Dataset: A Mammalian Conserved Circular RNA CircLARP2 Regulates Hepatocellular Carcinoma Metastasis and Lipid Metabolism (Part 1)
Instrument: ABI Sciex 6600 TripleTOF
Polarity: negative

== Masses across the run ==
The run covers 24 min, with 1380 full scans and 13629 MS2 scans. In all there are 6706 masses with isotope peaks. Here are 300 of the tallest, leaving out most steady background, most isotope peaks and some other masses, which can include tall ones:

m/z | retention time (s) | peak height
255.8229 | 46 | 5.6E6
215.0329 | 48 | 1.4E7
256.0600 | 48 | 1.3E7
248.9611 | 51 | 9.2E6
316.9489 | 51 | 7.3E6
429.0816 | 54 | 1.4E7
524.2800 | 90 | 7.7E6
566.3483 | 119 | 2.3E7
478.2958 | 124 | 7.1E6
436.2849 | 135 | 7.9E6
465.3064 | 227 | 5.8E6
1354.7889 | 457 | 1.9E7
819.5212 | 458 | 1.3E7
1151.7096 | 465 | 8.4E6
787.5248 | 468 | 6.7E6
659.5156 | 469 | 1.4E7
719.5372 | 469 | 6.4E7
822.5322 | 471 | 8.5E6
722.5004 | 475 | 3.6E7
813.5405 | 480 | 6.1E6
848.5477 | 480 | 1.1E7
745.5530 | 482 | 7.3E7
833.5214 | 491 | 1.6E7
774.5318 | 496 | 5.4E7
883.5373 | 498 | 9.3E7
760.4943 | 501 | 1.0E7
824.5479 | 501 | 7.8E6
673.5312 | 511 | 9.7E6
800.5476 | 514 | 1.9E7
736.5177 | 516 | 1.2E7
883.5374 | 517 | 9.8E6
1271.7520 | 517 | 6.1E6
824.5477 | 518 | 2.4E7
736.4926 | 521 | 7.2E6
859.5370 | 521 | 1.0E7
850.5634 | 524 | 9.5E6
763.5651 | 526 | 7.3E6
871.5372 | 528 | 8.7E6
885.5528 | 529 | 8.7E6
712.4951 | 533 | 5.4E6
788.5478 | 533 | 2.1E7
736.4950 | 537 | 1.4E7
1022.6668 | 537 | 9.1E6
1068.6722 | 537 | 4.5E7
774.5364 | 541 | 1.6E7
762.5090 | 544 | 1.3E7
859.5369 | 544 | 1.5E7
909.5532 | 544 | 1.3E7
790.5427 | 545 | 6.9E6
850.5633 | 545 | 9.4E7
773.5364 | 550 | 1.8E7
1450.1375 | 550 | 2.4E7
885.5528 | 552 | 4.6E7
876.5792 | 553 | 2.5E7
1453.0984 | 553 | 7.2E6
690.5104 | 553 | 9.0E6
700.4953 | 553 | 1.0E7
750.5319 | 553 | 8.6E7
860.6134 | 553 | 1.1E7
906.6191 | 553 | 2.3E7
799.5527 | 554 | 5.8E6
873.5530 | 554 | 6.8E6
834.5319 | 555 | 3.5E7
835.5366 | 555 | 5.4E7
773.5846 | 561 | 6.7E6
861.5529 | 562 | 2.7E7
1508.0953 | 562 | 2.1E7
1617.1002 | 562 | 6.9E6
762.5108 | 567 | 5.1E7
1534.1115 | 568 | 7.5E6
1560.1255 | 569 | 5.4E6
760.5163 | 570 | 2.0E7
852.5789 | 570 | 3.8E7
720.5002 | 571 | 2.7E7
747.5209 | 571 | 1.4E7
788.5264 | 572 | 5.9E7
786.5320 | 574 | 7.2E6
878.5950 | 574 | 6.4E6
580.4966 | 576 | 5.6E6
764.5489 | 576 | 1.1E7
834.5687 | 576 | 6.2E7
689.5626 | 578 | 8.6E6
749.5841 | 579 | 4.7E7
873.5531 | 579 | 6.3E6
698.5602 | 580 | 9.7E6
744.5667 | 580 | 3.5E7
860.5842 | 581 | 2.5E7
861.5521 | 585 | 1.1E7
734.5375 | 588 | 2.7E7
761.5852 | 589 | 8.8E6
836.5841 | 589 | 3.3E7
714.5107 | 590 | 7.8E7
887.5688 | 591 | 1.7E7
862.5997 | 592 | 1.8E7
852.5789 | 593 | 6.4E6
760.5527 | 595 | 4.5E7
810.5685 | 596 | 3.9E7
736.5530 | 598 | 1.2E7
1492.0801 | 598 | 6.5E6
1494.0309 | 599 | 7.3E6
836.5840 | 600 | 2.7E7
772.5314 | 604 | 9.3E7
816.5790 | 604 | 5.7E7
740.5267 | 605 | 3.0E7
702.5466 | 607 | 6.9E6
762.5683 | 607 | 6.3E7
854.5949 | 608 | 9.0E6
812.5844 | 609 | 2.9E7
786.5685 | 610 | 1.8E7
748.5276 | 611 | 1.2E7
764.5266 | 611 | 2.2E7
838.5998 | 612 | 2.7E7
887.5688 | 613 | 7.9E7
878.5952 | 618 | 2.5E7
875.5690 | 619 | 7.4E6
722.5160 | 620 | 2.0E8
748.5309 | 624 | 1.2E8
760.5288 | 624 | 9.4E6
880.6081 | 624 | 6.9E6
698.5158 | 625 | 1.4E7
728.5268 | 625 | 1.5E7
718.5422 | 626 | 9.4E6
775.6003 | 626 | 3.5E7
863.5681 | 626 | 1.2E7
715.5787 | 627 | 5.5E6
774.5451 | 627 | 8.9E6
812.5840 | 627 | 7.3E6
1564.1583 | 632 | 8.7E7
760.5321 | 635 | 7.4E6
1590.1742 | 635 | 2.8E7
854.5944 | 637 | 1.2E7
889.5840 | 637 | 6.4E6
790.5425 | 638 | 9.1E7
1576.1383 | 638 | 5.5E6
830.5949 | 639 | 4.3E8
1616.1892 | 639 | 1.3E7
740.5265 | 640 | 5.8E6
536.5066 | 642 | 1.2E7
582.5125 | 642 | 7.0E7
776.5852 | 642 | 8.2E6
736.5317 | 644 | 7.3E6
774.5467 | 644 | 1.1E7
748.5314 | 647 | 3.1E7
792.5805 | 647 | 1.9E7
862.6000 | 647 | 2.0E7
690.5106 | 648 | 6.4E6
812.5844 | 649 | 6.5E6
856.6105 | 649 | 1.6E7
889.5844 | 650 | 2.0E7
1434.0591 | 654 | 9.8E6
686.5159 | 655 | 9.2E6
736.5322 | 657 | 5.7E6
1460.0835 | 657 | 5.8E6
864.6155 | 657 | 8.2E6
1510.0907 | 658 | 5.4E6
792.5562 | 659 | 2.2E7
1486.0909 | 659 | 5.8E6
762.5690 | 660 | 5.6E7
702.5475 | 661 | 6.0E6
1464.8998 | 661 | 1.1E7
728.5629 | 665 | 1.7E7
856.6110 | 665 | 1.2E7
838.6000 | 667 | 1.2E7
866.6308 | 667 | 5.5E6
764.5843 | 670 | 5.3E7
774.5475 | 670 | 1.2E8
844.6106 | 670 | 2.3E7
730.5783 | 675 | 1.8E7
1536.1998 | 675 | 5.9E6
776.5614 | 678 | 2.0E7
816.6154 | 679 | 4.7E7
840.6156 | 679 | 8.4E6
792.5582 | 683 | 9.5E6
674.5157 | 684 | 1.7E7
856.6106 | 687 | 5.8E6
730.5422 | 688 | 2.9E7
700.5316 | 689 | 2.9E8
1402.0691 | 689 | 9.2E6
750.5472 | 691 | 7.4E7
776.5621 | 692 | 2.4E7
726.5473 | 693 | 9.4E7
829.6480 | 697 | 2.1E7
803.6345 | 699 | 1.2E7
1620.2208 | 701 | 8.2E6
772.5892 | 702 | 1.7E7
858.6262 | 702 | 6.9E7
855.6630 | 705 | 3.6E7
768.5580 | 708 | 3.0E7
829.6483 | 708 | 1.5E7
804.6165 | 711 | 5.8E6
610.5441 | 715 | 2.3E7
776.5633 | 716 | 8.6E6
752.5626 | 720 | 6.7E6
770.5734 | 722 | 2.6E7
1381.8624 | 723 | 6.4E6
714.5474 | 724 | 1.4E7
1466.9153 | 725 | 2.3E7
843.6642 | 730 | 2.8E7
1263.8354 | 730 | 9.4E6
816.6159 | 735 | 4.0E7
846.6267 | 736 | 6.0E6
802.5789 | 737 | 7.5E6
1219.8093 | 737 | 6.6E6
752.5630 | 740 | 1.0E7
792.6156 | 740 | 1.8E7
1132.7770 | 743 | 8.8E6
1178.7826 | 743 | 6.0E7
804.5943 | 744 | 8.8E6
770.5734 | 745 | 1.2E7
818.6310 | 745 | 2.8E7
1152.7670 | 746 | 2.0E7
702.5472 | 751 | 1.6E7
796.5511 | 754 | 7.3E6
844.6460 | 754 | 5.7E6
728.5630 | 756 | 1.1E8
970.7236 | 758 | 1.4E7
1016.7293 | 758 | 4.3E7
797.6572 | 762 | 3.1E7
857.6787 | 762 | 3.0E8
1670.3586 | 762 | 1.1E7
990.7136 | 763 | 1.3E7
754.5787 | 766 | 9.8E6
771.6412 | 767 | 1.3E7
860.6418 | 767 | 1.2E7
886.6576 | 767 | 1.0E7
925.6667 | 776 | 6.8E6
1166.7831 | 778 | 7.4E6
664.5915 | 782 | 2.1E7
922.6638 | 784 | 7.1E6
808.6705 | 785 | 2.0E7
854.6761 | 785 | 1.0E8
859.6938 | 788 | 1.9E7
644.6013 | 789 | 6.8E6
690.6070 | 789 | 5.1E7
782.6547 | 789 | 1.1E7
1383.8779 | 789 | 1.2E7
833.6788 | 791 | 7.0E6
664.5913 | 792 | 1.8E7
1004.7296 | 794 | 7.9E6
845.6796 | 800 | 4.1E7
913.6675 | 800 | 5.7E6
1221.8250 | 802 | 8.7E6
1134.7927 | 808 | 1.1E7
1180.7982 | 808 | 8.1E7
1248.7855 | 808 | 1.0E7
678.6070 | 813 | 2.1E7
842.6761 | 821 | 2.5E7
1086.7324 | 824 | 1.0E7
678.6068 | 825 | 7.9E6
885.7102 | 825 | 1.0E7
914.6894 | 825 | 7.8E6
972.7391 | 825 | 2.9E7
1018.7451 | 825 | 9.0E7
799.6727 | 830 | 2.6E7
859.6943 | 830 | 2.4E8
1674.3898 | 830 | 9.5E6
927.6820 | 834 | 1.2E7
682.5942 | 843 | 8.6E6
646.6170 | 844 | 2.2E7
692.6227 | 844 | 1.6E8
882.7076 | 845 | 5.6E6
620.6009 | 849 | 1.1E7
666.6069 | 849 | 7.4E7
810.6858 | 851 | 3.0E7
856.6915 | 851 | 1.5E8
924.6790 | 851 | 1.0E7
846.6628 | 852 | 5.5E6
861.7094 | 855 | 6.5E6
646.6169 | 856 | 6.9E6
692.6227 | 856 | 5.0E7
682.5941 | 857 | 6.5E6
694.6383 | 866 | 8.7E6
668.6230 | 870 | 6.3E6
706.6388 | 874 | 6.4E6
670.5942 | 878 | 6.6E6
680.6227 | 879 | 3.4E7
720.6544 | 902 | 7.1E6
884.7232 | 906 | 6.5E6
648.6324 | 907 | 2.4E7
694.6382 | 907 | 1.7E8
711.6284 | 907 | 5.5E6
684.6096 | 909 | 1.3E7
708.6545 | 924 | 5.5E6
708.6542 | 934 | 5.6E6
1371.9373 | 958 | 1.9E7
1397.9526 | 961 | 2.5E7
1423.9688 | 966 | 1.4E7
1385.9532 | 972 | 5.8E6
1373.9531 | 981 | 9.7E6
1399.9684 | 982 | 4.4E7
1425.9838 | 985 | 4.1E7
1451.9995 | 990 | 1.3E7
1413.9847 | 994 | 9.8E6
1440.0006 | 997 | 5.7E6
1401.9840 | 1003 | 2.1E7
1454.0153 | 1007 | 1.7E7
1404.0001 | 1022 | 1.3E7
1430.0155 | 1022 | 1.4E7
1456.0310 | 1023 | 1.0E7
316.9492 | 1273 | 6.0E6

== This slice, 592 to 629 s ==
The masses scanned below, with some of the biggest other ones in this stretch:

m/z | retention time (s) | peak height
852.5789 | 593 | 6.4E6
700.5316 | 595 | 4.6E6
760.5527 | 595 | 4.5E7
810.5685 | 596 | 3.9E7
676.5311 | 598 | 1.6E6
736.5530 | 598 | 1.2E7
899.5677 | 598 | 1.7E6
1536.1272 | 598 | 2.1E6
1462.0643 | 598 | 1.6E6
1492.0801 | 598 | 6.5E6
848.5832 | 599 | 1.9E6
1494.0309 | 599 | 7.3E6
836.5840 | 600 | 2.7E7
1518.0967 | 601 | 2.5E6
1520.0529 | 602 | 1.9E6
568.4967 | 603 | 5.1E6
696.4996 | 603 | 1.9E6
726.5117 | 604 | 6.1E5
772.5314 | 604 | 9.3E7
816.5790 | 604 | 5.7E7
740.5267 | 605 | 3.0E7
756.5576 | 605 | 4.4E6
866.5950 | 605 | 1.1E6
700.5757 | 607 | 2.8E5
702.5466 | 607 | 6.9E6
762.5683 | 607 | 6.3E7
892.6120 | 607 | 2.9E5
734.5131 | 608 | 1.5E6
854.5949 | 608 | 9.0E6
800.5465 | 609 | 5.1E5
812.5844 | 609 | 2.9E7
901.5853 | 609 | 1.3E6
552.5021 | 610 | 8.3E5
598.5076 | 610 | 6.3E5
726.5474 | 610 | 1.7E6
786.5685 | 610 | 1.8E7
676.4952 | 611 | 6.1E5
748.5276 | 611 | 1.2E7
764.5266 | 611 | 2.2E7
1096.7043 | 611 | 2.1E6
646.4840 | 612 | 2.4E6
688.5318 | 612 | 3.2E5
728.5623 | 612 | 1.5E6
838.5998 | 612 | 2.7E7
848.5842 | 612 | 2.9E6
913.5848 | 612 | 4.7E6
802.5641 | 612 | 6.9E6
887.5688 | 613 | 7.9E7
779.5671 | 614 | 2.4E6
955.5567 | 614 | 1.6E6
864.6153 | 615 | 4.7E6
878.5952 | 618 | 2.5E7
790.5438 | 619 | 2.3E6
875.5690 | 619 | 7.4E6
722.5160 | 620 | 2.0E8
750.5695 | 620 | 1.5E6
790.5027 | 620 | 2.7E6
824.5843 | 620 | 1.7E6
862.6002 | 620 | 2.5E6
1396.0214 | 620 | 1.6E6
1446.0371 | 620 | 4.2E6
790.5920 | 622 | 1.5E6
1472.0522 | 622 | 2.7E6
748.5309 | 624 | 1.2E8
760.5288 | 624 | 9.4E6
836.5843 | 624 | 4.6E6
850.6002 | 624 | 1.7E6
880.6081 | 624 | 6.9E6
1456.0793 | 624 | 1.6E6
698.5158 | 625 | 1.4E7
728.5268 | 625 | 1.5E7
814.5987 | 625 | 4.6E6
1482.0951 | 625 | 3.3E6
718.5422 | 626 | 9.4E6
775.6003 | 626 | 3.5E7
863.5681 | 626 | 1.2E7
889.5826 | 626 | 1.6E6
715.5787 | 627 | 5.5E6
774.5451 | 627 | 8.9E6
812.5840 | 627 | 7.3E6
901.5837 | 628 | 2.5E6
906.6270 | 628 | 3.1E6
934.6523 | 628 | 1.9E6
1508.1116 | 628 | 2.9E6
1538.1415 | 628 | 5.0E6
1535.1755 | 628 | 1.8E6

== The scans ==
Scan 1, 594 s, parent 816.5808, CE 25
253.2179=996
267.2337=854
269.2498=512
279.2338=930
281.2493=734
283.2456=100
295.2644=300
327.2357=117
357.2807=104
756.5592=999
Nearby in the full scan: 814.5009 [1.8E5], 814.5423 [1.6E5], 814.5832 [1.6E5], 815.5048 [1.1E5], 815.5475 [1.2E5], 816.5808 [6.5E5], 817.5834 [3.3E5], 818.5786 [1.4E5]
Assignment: Level 3: PC 35:2 | C43H82NO8P | [M+HCOO]-.
Peak assignments: 253.2179 = C16H29O2-; 267.2337 = C17H31O2-; 269.2498 = C17H33O2-; 279.2338 = C18H31O2-; 281.2493 = C18H33O2-; 295.2644 = C19H35O2-; 357.2807 = C24H37O2-; 756.5592 = C42H79NO8P-

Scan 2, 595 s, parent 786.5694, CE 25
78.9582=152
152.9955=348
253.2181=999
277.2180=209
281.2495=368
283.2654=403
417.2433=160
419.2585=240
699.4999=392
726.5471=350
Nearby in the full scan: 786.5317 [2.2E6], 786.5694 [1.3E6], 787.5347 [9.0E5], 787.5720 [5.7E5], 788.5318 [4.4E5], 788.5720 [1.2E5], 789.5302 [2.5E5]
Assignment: Best ion formula, uncertain: C43H81NO9P-. The spectrum may be mixed.
Peak assignments: 152.9955 = C3H6O5P-; 253.2181 = C16H29O2-; 277.2180 = C18H29O2-; 281.2495 = C18H33O2-; 283.2654 = C18H35O2-; 417.2433 = C21H38O6P-; 419.2585 = C21H40O6P-; 699.4999 = C39H72O8P-; 726.5471 = C41H77NO7P-

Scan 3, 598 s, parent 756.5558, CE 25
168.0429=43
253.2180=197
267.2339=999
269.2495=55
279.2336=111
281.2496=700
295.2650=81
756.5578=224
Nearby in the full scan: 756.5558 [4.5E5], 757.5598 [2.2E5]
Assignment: Appears at about the same time as scan 1, whose fragments include this mass, so it may be a piece formed before the scan. Going by this scan only: C42H79NO8P-; most likely C42H80NO8P as [M-H]-. No structure assigned.
Peak assignments: 168.0429 = C4H11NO4P-; 253.2180 = C16H29O2-; 267.2339 = C17H31O2-; 269.2495 = C17H33O2-; 279.2336 = C18H31O2-; 281.2496 = C18H33O2-; 295.2650 = C19H35O2-; 756.5578 = C42H79NO8P- precursor

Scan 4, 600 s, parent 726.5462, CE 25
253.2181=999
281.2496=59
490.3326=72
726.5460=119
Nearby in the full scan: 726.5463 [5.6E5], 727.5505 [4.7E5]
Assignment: Elutes with scan 2, and the two masses fit one molecule, C41H78NO7P, as [M+CH3COO]- there and [M-H]- here. So this ion is probably C41H77NO7P-.
Peak assignments: 253.2181 = C16H29O2-; 281.2496 = C18H33O2-; 490.3326 = C25H49NO6P-; 726.5460 = C41H77NO7P- precursor

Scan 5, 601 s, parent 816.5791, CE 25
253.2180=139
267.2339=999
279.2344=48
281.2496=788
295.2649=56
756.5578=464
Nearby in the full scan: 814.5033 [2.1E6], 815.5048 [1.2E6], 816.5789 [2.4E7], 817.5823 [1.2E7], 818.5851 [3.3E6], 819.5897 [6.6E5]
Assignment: PC 17:1_18:1, C43H82NO8P, [M+HCOO]-; phosphatidylcholine by its class-specific fragments.
Peak assignments: 253.2180 = C16H29O2-; 267.2339 = C17H31O2-; 279.2344 = C18H31O2-; 281.2496 = C18H33O2-; 295.2649 = C19H35O2-; 756.5578 = C42H79NO8P-

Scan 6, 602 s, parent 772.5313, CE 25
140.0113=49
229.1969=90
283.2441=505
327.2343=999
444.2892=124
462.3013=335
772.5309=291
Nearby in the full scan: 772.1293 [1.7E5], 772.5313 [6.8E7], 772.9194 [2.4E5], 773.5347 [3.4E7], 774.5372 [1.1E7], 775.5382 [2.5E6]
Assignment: The ion is C45H75NO7P-. Class: Glycerophospholipids.
Peak assignments: 140.0113 = C2H7NO4P-; 229.1969 = C17H25-; 283.2441 = C21H31-; 327.2343 = C22H31O2-; 444.2892 = C23H43NO5P-; 772.5309 = C45H75NO7P- precursor

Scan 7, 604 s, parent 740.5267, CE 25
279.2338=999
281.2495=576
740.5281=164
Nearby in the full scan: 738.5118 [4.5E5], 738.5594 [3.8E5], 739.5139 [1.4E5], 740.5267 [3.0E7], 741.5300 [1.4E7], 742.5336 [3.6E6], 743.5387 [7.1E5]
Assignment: [M-H]- of PE 18:1_18:2, C41H76NO8P (rule-based lipid annotation).
Peak assignments: 279.2338 = C18H31O2-; 281.2495 = C18H33O2-; 740.5281 = C41H75NO8P- precursor

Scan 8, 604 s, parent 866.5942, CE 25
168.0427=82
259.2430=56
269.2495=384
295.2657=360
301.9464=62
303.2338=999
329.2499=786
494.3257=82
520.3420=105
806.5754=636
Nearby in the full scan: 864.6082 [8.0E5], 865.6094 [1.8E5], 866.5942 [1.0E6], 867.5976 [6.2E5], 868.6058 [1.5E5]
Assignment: Lipid: PC 39:5 (C47H84NO8P, [M+HCOO]-). Only the total of carbons and double bonds is known.
Peak assignments: 168.0427 = C4H11NO4P-; 259.2430 = C19H31-; 269.2495 = C17H33O2-; 295.2657 = C19H35O2-; 303.2338 = C20H31O2-; 329.2499 = C22H33O2-; 494.3257 = C24H49NO7P-; 520.3420 = C26H51NO7P-; 806.5754 = C46H81NO8P-

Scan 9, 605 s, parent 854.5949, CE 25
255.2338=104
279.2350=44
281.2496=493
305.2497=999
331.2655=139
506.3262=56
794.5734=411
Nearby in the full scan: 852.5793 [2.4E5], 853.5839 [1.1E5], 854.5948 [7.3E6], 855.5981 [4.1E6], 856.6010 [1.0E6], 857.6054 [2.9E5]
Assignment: PC 18:1_20:3, C46H84NO8P, [M+HCOO]-; phosphatidylcholine by its class-specific fragments. Chain lengths come from the fragments; sn-positions and double-bond positions are open.
Peak assignments: 255.2338 = C16H31O2-; 281.2496 = C18H33O2-; 305.2497 = C20H33O2-; 331.2655 = C22H35O2-; 506.3262 = C25H49NO7P-; 794.5734 = C45H81NO8P-

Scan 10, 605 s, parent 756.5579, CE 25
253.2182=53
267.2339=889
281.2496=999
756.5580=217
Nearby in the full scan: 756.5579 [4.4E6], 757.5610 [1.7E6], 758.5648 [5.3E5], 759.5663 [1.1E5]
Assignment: Elutes with scan 1, whose fragments include this mass, so it may be a piece formed before the scan. Going by this scan only: The ion is C42H79NO8P-. Class: Glycerophospholipids.
Peak assignments: 253.2182 = C16H29O2-; 267.2339 = C17H31O2-; 281.2496 = C18H33O2-; 756.5580 = C42H79NO8P- precursor

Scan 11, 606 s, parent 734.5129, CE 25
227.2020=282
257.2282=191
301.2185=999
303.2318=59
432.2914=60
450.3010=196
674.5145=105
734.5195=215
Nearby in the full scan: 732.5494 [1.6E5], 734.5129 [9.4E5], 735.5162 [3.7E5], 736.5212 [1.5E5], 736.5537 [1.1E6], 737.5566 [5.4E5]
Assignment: Best ion formula, uncertain: C42H73NO7P-.
Peak assignments: 227.2020 = C14H27O2-; 257.2282 = C19H29-; 301.2185 = C20H29O2-; 450.3010 = C22H45NO6P-; 734.5195 = C42H73NO7P- precursor

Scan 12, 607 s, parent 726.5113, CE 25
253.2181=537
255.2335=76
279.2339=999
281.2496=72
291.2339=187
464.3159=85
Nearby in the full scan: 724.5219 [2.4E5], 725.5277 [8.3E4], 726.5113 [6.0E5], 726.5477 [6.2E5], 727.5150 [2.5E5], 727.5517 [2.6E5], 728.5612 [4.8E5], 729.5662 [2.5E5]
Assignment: C40H73NO8P-; most likely C40H74NO8P as [M-H]-. No structure assigned. Class: Glycerophospholipids.
Peak assignments: 253.2181 = C16H29O2-; 255.2335 = C16H31O2-; 279.2339 = C18H31O2-; 281.2496 = C18H33O2-; 291.2339 = C19H31O2-; 464.3159 = C23H47NO6P-

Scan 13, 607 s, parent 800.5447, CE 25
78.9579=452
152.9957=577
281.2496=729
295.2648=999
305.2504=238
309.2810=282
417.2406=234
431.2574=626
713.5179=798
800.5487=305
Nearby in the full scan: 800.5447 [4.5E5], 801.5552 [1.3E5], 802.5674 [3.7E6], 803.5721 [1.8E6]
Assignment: phosphatidylserine; PS 18:1_19:1; C43H80NO10P; [M-H]-. Chain lengths come from the fragments; sn-positions and double-bond positions are open.
Peak assignments: 152.9957 = C3H6O5P-; 281.2496 = C18H33O2-; 295.2648 = C19H35O2-; 305.2504 = C20H33O2-; 309.2810 = C20H37O2-; 431.2574 = C22H40O6P-; 800.5487 = C43H79NO10P- precursor

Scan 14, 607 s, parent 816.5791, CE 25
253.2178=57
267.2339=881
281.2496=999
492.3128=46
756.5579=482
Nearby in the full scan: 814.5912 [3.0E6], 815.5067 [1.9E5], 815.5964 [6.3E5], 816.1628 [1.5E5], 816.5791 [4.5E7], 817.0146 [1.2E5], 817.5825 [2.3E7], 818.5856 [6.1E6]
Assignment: The fragments point to phosphatidylcholine: PC 17:1_18:1, C43H82NO8P, [M+HCOO]-. Chain lengths come from the fragments; sn-positions and double-bond positions are open.
Peak assignments: 253.2178 = C16H29O2-; 267.2339 = C17H31O2-; 281.2496 = C18H33O2-; 756.5579 = C42H79NO8P-

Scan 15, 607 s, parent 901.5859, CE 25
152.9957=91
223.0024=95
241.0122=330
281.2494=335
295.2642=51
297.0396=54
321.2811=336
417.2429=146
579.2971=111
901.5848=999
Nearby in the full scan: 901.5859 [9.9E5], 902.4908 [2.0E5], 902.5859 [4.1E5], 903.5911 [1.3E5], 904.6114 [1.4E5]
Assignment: PI 18:1_21:2, C48H87O13P, [M-H]-; phosphatidylinositol by its class-specific fragments.
Peak assignments: 152.9957 = C3H6O5P-; 223.0024 = C6H8O7P-; 241.0122 = C6H10O8P-; 281.2494 = C18H33O2-; 297.0396 = C9H14O9P-; 321.2811 = C21H37O2-; 417.2429 = C21H38O6P-; 579.2971 = C27H48O11P-; 901.5848 = C48H86O13P- precursor

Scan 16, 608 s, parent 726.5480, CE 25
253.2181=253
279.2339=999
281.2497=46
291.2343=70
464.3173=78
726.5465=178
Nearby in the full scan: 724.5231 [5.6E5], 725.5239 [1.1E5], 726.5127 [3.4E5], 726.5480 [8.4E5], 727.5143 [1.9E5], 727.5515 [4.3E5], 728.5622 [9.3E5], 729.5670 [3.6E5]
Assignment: This mass peaks at the same time as that of scan 2, and together they fit one molecule, C41H78NO7P, as [M+CH3COO]- there and [M-H]- here. That would make the ion C41H77NO7P-.
Peak assignments: 253.2181 = C16H29O2-; 279.2339 = C18H31O2-; 281.2497 = C18H33O2-; 291.2343 = C19H31O2-; 464.3173 = C23H47NO6P-; 726.5465 = C41H77NO7P- precursor

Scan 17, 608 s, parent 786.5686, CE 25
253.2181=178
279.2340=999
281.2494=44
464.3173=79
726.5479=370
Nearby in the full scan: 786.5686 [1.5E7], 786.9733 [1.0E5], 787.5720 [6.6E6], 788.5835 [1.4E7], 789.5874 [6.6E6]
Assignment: Lipid PC O-34:3 (C42H80NO7P, [M+HCOO]-); chains and positions are not fixed.
Peak assignments: 253.2181 = C16H29O2-; 279.2340 = C18H31O2-; 281.2494 = C18H33O2-; 464.3173 = C23H47NO6P-; 726.5479 = C41H77NO7P-

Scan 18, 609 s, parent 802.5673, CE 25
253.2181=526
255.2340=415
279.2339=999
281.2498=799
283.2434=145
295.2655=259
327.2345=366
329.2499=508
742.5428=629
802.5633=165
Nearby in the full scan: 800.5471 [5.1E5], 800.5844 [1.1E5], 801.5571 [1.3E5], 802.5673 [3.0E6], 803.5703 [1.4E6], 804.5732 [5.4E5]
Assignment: Best ion formula, uncertain: C43H81NO10P-.
Peak assignments: 253.2181 = C16H29O2-; 255.2340 = C16H31O2-; 279.2339 = C18H31O2-; 281.2498 = C18H33O2-; 283.2434 = C21H31-; 295.2655 = C19H35O2-; 327.2345 = C22H31O2-; 329.2499 = C22H33O2-; 742.5428 = C41H77NO8P-; 802.5633 = C43H81NO10P- precursor

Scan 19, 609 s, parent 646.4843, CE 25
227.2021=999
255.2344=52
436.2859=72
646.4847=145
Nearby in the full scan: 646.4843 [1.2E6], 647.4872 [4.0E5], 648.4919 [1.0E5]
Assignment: The ion is C35H69NO7P-.
Peak assignments: 227.2021 = C14H27O2-; 255.2344 = C16H31O2-; 436.2859 = C21H43NO6P-; 646.4847 = C35H69NO7P- precursor

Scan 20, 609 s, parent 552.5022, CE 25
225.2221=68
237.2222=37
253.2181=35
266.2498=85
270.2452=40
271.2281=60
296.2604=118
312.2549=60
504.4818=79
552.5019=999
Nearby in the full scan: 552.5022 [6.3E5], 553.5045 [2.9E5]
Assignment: C34H66NO4-; most likely C34H67NO4 as [M-H]-. No structure assigned. Class: Sphingolipids.
Peak assignments: 237.2222 = C16H29O-; 253.2181 = C16H29O2-; 266.2498 = C17H32NO-; 270.2452 = C16H32NO2-; 271.2281 = C16H31O3-; 296.2604 = C18H34NO2-; 312.2549 = C18H34NO3-; 504.4818 = C33H62NO2-; 552.5019 = C34H66NO4- precursor

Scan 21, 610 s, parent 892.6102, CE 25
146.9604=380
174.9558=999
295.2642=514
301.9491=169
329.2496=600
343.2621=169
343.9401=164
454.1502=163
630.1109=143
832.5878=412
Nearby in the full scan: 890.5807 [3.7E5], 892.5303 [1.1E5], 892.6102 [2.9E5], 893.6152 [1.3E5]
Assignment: Level 3: PC 19:1_22:5 | C49H86NO8P | [M+HCOO]-. Double-bond positions are not determined.
Peak assignments: 295.2642 = C19H35O2-; 329.2496 = C22H33O2-; 832.5878 = C48H83NO8P-

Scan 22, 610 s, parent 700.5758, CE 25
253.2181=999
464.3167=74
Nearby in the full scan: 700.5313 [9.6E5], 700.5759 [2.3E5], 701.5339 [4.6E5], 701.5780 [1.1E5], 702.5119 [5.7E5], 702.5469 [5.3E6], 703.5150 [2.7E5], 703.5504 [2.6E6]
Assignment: Lipid HexCer 34:0;O2 (C40H79NO8, [M-H]-); chains and positions are not fixed.
Peak assignments: 253.2181 = C16H29O2-

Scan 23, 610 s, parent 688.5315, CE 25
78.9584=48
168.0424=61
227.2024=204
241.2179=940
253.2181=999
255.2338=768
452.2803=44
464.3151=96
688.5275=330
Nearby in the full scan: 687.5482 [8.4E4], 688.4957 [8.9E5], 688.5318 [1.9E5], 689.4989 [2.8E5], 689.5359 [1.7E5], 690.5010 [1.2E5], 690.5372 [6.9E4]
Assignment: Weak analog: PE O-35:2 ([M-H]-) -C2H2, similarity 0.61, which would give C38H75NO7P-. The spectrum may be mixed.

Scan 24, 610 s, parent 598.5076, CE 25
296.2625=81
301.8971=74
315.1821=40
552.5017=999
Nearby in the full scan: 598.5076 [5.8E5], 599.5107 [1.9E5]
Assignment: Appears at about the same time as scan 20, and together they fit one molecule, C34H67NO4, as [M-H]- there and [M+HCOO]- here. The ion is then C35H68NO6-.
Peak assignments: 315.1821 = C16H27O6-; 552.5017 = C34H66NO4-

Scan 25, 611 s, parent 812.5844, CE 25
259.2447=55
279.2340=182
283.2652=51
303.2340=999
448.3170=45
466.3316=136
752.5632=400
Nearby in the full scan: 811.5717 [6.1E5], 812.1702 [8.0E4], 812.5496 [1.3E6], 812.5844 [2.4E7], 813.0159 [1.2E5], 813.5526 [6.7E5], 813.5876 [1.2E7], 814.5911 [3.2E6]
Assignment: C45H83NO9P-; most likely C44H82NO7P as [M+HCOO]-. No structure assigned.
Peak assignments: 259.2447 = C19H31-; 279.2340 = C18H31O2-; 283.2652 = C18H35O2-; 303.2340 = C20H31O2-; 466.3316 = C23H49NO6P-; 752.5632 = C43H79NO7P-

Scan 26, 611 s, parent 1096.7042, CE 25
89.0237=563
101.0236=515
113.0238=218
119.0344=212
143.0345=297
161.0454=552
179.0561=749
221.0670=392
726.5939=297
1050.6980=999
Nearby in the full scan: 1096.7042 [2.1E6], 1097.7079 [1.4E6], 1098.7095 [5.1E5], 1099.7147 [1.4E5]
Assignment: The ion is C55H102NO20-. Class: Sphingolipids.
Peak assignments: 119.0344 = C4H7O4-; 143.0345 = C6H7O4-; 161.0454 = C6H9O5-; 179.0561 = C6H11O6-; 221.0670 = C8H13O7-; 1050.6980 = C54H100NO18-

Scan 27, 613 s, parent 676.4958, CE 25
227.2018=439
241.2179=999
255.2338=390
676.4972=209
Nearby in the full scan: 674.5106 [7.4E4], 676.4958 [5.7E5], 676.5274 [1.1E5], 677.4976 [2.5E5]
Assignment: [M-H]- of PE 15:0_16:0, C36H72NO8P (rule-based lipid annotation). The spectrum gives chain length, not branching or attachment site.
Peak assignments: 227.2018 = C14H27O2-; 241.2179 = C15H29O2-; 255.2338 = C16H31O2-; 676.4972 = C36H71NO8P- precursor

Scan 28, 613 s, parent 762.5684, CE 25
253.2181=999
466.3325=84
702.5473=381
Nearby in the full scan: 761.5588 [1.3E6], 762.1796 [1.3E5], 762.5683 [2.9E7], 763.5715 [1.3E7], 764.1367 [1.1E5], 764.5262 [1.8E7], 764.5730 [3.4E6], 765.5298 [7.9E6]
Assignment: Tentatively the lipid PC O-32:1 (C40H80NO7P, [M+HCOO]-).
Peak assignments: 253.2181 = C16H29O2-; 466.3325 = C23H49NO6P-; 702.5473 = C39H77NO7P-

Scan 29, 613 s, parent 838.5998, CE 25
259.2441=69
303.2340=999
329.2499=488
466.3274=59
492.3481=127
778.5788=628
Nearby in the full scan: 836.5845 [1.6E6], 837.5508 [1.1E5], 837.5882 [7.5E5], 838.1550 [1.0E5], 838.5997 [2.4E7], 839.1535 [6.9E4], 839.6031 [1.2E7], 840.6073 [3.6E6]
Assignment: C47H85NO9P-; most likely C46H84NO7P as [M+HCOO]-. No structure assigned.
Peak assignments: 259.2441 = C19H31-; 303.2340 = C20H31O2-; 329.2499 = C22H33O2-; 492.3481 = C25H51NO6P-; 778.5788 = C45H81NO7P-

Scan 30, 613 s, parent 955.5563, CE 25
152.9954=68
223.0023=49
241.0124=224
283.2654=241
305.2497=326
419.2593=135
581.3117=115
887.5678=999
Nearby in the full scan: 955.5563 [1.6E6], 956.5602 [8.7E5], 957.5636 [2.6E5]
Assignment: Lipid PI 38:3 (C47H85O13P, [M-H+HCOONa]-); chains and positions are not fixed. Another ion of the same compound would help confirm this.
Peak assignments: 283.2654 = C18H35O2-; 305.2497 = C20H33O2-; 581.3117 = C27H50O11P-

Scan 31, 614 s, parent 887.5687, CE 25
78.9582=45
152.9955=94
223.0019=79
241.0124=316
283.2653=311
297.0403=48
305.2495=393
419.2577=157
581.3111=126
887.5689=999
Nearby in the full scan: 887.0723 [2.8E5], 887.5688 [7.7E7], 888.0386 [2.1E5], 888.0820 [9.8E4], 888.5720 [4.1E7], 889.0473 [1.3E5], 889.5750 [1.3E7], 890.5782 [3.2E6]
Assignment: Elutes with scan 30, and the two masses fit one molecule, C47H85O13P, as [M-H+HCOONa]- there and [M-H]- here. The fragments point to phosphatidylinositol: PI 18:0_20:3, C47H85O13P, [M-H]-. Chain lengths come from the fragments; sn-positions and double-bond positions are open.
Peak assignments: 152.9955 = C3H6O5P-; 223.0019 = C6H8O7P-; 241.0124 = C6H10O8P-; 283.2653 = C18H35O2-; 305.2495 = C20H33O2-; 419.2577 = C21H40O6P-; 581.3111 = C27H50O11P-; 887.5689 = C47H84O13P- precursor

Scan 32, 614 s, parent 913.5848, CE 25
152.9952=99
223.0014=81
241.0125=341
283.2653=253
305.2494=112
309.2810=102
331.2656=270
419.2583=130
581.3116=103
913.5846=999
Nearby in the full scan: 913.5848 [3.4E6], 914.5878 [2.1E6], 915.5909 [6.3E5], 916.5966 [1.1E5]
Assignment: Lipid: PI 40:4 (C49H87O13P, [M-H]-). Only the total of carbons and double bonds is known.
Peak assignments: 223.0014 = C6H8O7P-; 241.0125 = C6H10O8P-; 283.2653 = C18H35O2-; 305.2494 = C20H33O2-; 309.2810 = C20H37O2-; 331.2656 = C22H35O2-; 419.2583 = C21H40O6P-; 581.3116 = C27H50O11P-; 913.5846 = C49H86O13P- precursor

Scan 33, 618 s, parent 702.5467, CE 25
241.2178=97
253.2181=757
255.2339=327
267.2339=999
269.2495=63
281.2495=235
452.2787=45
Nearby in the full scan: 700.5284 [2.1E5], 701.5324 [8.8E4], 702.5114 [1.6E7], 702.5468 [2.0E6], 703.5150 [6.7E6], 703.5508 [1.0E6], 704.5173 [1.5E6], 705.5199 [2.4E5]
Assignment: Comes out with scan 28, which has this ion among its fragments, so it may be a piece formed before the scan. From this scan alone: Lipid PC O-31:1 (C39H78NO7P, [M-H]-); chains and positions are not fixed.
Peak assignments: 241.2178 = C15H29O2-; 253.2181 = C16H29O2-; 255.2339 = C16H31O2-; 267.2339 = C17H31O2-; 269.2495 = C17H33O2-; 281.2495 = C18H33O2-; 452.2787 = C21H43NO7P-

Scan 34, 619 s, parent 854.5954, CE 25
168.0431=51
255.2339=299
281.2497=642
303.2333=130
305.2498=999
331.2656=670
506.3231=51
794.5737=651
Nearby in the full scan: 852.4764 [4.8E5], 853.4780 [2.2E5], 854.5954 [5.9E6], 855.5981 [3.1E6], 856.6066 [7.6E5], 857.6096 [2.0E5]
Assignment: Level 3: PC 38:4 | C46H84NO8P | [M+HCOO]-.
Peak assignments: 168.0431 = C4H11NO4P-; 255.2339 = C16H31O2-; 281.2497 = C18H33O2-; 303.2333 = C20H31O2-; 305.2498 = C20H33O2-; 331.2656 = C22H35O2-; 794.5737 = C45H81NO8P-

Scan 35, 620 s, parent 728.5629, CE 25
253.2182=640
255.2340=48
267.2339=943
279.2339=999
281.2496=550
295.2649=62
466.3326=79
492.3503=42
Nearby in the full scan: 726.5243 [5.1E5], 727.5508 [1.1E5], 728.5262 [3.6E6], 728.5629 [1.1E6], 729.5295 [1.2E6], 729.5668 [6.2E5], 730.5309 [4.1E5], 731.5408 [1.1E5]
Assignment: C41H79NO7P-; most likely C41H80NO7P as [M-H]-. No structure assigned.
Peak assignments: 253.2182 = C16H29O2-; 255.2340 = C16H31O2-; 267.2339 = C17H31O2-; 279.2339 = C18H31O2-; 281.2496 = C18H33O2-; 295.2649 = C19H35O2-; 466.3326 = C23H49NO6P-

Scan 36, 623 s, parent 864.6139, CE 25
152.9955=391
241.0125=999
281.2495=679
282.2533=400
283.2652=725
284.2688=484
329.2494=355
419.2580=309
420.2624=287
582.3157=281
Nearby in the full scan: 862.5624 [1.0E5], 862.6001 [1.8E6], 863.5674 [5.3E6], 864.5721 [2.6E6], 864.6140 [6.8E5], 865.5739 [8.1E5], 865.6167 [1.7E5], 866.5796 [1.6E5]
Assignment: Best ion formula, uncertain: C49H87NO9P-. The spectrum may be mixed.
Peak assignments: 152.9955 = C3H6O5P-; 241.0125 = C6H10O8P-; 281.2495 = C18H33O2-; 283.2652 = C18H35O2-; 329.2494 = C22H33O2-; 419.2580 = C21H40O6P-

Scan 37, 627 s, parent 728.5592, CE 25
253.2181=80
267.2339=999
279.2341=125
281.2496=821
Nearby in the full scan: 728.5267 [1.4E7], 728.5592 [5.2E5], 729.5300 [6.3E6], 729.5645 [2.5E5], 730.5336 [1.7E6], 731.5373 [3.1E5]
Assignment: C41H79NO7P-; most likely C41H80NO7P as [M-H]-. No structure assigned.
Peak assignments: 253.2181 = C16H29O2-; 267.2339 = C17H31O2-; 279.2341 = C18H31O2-; 281.2496 = C18H33O2-

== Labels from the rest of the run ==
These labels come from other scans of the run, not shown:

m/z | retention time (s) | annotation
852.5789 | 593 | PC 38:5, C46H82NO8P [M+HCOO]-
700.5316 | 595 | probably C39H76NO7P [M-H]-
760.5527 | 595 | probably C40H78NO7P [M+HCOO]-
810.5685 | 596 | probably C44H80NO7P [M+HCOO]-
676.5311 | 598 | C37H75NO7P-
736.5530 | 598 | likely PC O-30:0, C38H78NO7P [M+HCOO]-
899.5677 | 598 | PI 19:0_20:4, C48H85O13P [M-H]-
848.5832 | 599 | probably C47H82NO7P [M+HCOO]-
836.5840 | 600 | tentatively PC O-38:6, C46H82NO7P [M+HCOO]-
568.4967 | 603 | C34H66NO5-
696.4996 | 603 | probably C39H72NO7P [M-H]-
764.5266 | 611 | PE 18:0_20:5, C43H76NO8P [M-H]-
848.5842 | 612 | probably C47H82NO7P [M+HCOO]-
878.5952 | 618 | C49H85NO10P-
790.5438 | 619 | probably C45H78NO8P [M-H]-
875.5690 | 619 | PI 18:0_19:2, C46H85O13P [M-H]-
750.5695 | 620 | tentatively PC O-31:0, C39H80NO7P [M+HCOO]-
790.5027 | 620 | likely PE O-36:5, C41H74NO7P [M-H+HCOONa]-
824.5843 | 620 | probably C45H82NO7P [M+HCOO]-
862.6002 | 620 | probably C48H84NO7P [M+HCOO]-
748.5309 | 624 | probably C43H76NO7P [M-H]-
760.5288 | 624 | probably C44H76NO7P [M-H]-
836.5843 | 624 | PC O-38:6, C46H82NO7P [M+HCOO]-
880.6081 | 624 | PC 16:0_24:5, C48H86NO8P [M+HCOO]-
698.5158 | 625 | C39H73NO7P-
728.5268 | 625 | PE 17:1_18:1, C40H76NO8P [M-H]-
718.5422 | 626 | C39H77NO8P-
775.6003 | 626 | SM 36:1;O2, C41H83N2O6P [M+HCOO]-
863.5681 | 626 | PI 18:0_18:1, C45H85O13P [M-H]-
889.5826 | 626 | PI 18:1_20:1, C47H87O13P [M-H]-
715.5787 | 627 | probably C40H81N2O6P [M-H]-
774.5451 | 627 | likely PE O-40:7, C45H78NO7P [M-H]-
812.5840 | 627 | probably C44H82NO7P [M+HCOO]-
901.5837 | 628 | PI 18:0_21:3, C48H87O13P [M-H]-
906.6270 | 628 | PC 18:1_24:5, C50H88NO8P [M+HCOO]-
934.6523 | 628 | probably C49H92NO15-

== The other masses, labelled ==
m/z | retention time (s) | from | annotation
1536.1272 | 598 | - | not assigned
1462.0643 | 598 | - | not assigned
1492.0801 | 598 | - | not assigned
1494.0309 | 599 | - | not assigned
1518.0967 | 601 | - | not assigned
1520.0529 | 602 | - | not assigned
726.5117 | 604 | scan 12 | probably C40H74NO8P [M-H]-
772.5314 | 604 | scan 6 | C45H75NO7P-
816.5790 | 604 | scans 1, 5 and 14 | PC 35:2, C43H82NO8P [M+HCOO]-
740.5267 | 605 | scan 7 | PE 18:1_18:2, C41H76NO8P [M-H]-
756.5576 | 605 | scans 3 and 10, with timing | C42H79NO8P-, probably an in-source fragment of the molecule that gives 816.5790 (PC 35:2)
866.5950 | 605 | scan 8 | PC 39:5, C47H84NO8P [M+HCOO]-
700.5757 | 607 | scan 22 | HexCer 34:0;O2, C40H79NO8 [M-H]-
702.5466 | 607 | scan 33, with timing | PC O-31:1, C39H78NO7P [M-H]-, though it may just be an in-source fragment of the molecule that gives 762.5683 (tentatively PC O-32:1)
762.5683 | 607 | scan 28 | tentatively PC O-32:1, C40H80NO7P [M+HCOO]-
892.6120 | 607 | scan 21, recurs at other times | PC 19:1_22:5, C49H86NO8P [M+HCOO]- (perhaps background, or a peak's tail)
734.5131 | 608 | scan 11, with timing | tentatively C42H73NO7P-, though it may just be [M-H+HCOONa]- of the molecule that gives 726.5474 (C39H74NO5P)
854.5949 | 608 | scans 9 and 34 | PC 18:1_20:3, C46H84NO8P [M+HCOO]-
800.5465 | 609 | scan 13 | PS 18:1_19:1, C43H80NO10P [M-H]-
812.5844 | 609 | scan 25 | probably C44H82NO7P [M+HCOO]-
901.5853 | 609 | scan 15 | PI 18:1_21:2, C48H87O13P [M-H]-
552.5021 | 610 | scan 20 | probably C34H67NO4 [M-H]-
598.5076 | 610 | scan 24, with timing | probably [M+HCOO]- of the molecule that gives 552.5021 (C34H67NO4)
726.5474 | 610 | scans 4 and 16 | C41H77NO7P-, which with 748.5276 fits [M+CH3COO]- of C39H74NO5P
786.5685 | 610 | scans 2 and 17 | PC O-34:3, C42H80NO7P [M+HCOO]-
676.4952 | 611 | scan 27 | PE 15:0_16:0, C36H72NO8P [M-H]-
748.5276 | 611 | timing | probably [M-H+CH3COONa]- of the molecule that gives 726.5474 (C39H74NO5P)
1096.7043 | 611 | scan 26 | C55H102NO20-
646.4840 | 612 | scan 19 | C35H69NO7P-
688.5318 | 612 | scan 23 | not assigned
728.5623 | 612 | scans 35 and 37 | probably C41H80NO7P [M-H]-
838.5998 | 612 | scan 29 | probably C46H84NO7P [M+HCOO]-
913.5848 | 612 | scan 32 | PI 40:4, C49H87O13P [M-H]-
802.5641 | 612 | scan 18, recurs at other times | tentatively C43H81NO10P- (perhaps background, or a peak's tail)
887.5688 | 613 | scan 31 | PI 18:0_20:3, C47H85O13P [M-H]-
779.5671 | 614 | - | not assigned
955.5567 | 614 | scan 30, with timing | probably [M-H+HCOONa]- of the molecule that gives 887.5688 (PI 18:0_20:3)
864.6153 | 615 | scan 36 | tentatively C49H87NO9P- (the spectrum may be mixed)
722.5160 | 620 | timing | probably [M-H]- of the molecule that gives 790.5027 (likely PE O-36:5)
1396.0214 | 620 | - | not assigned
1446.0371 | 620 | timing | probably [2M-H]- of the molecule that gives 790.5027 (likely PE O-36:5)
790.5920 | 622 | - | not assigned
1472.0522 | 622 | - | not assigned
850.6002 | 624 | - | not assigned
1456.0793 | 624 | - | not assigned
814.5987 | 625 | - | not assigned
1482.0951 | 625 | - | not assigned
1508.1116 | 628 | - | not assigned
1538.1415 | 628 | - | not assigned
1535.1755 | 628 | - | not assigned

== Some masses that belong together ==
- At 604 s, 2 masses probably come from one molecule, PC 35:2 (C43H82NO8P): 816.5790 [M+HCOO]- and 756.5576 fragment.
- At 610 s, 2 masses probably come from one molecule, C34H67NO4: 552.5021 [M-H]- and 598.5076 [M+HCOO]-.
- At 610 s, 2 masses probably come from one molecule, C39H74NO5P: 726.5474 [M+CH3COO]- and 748.5276 [M-H+CH3COONa]-.
- At 613 s, 2 masses probably come from one molecule, PI 18:0_20:3 (C47H85O13P): 887.5688 [M-H]- and 955.5567 [M-H+HCOONa]-.
- At 620 s, 3 masses probably come from one molecule, likely PE O-36:5 (C41H74NO7P): 790.5027 [M-H+HCOONa]-, 722.5160 [M-H]- and 1446.0371 [2M-H]-.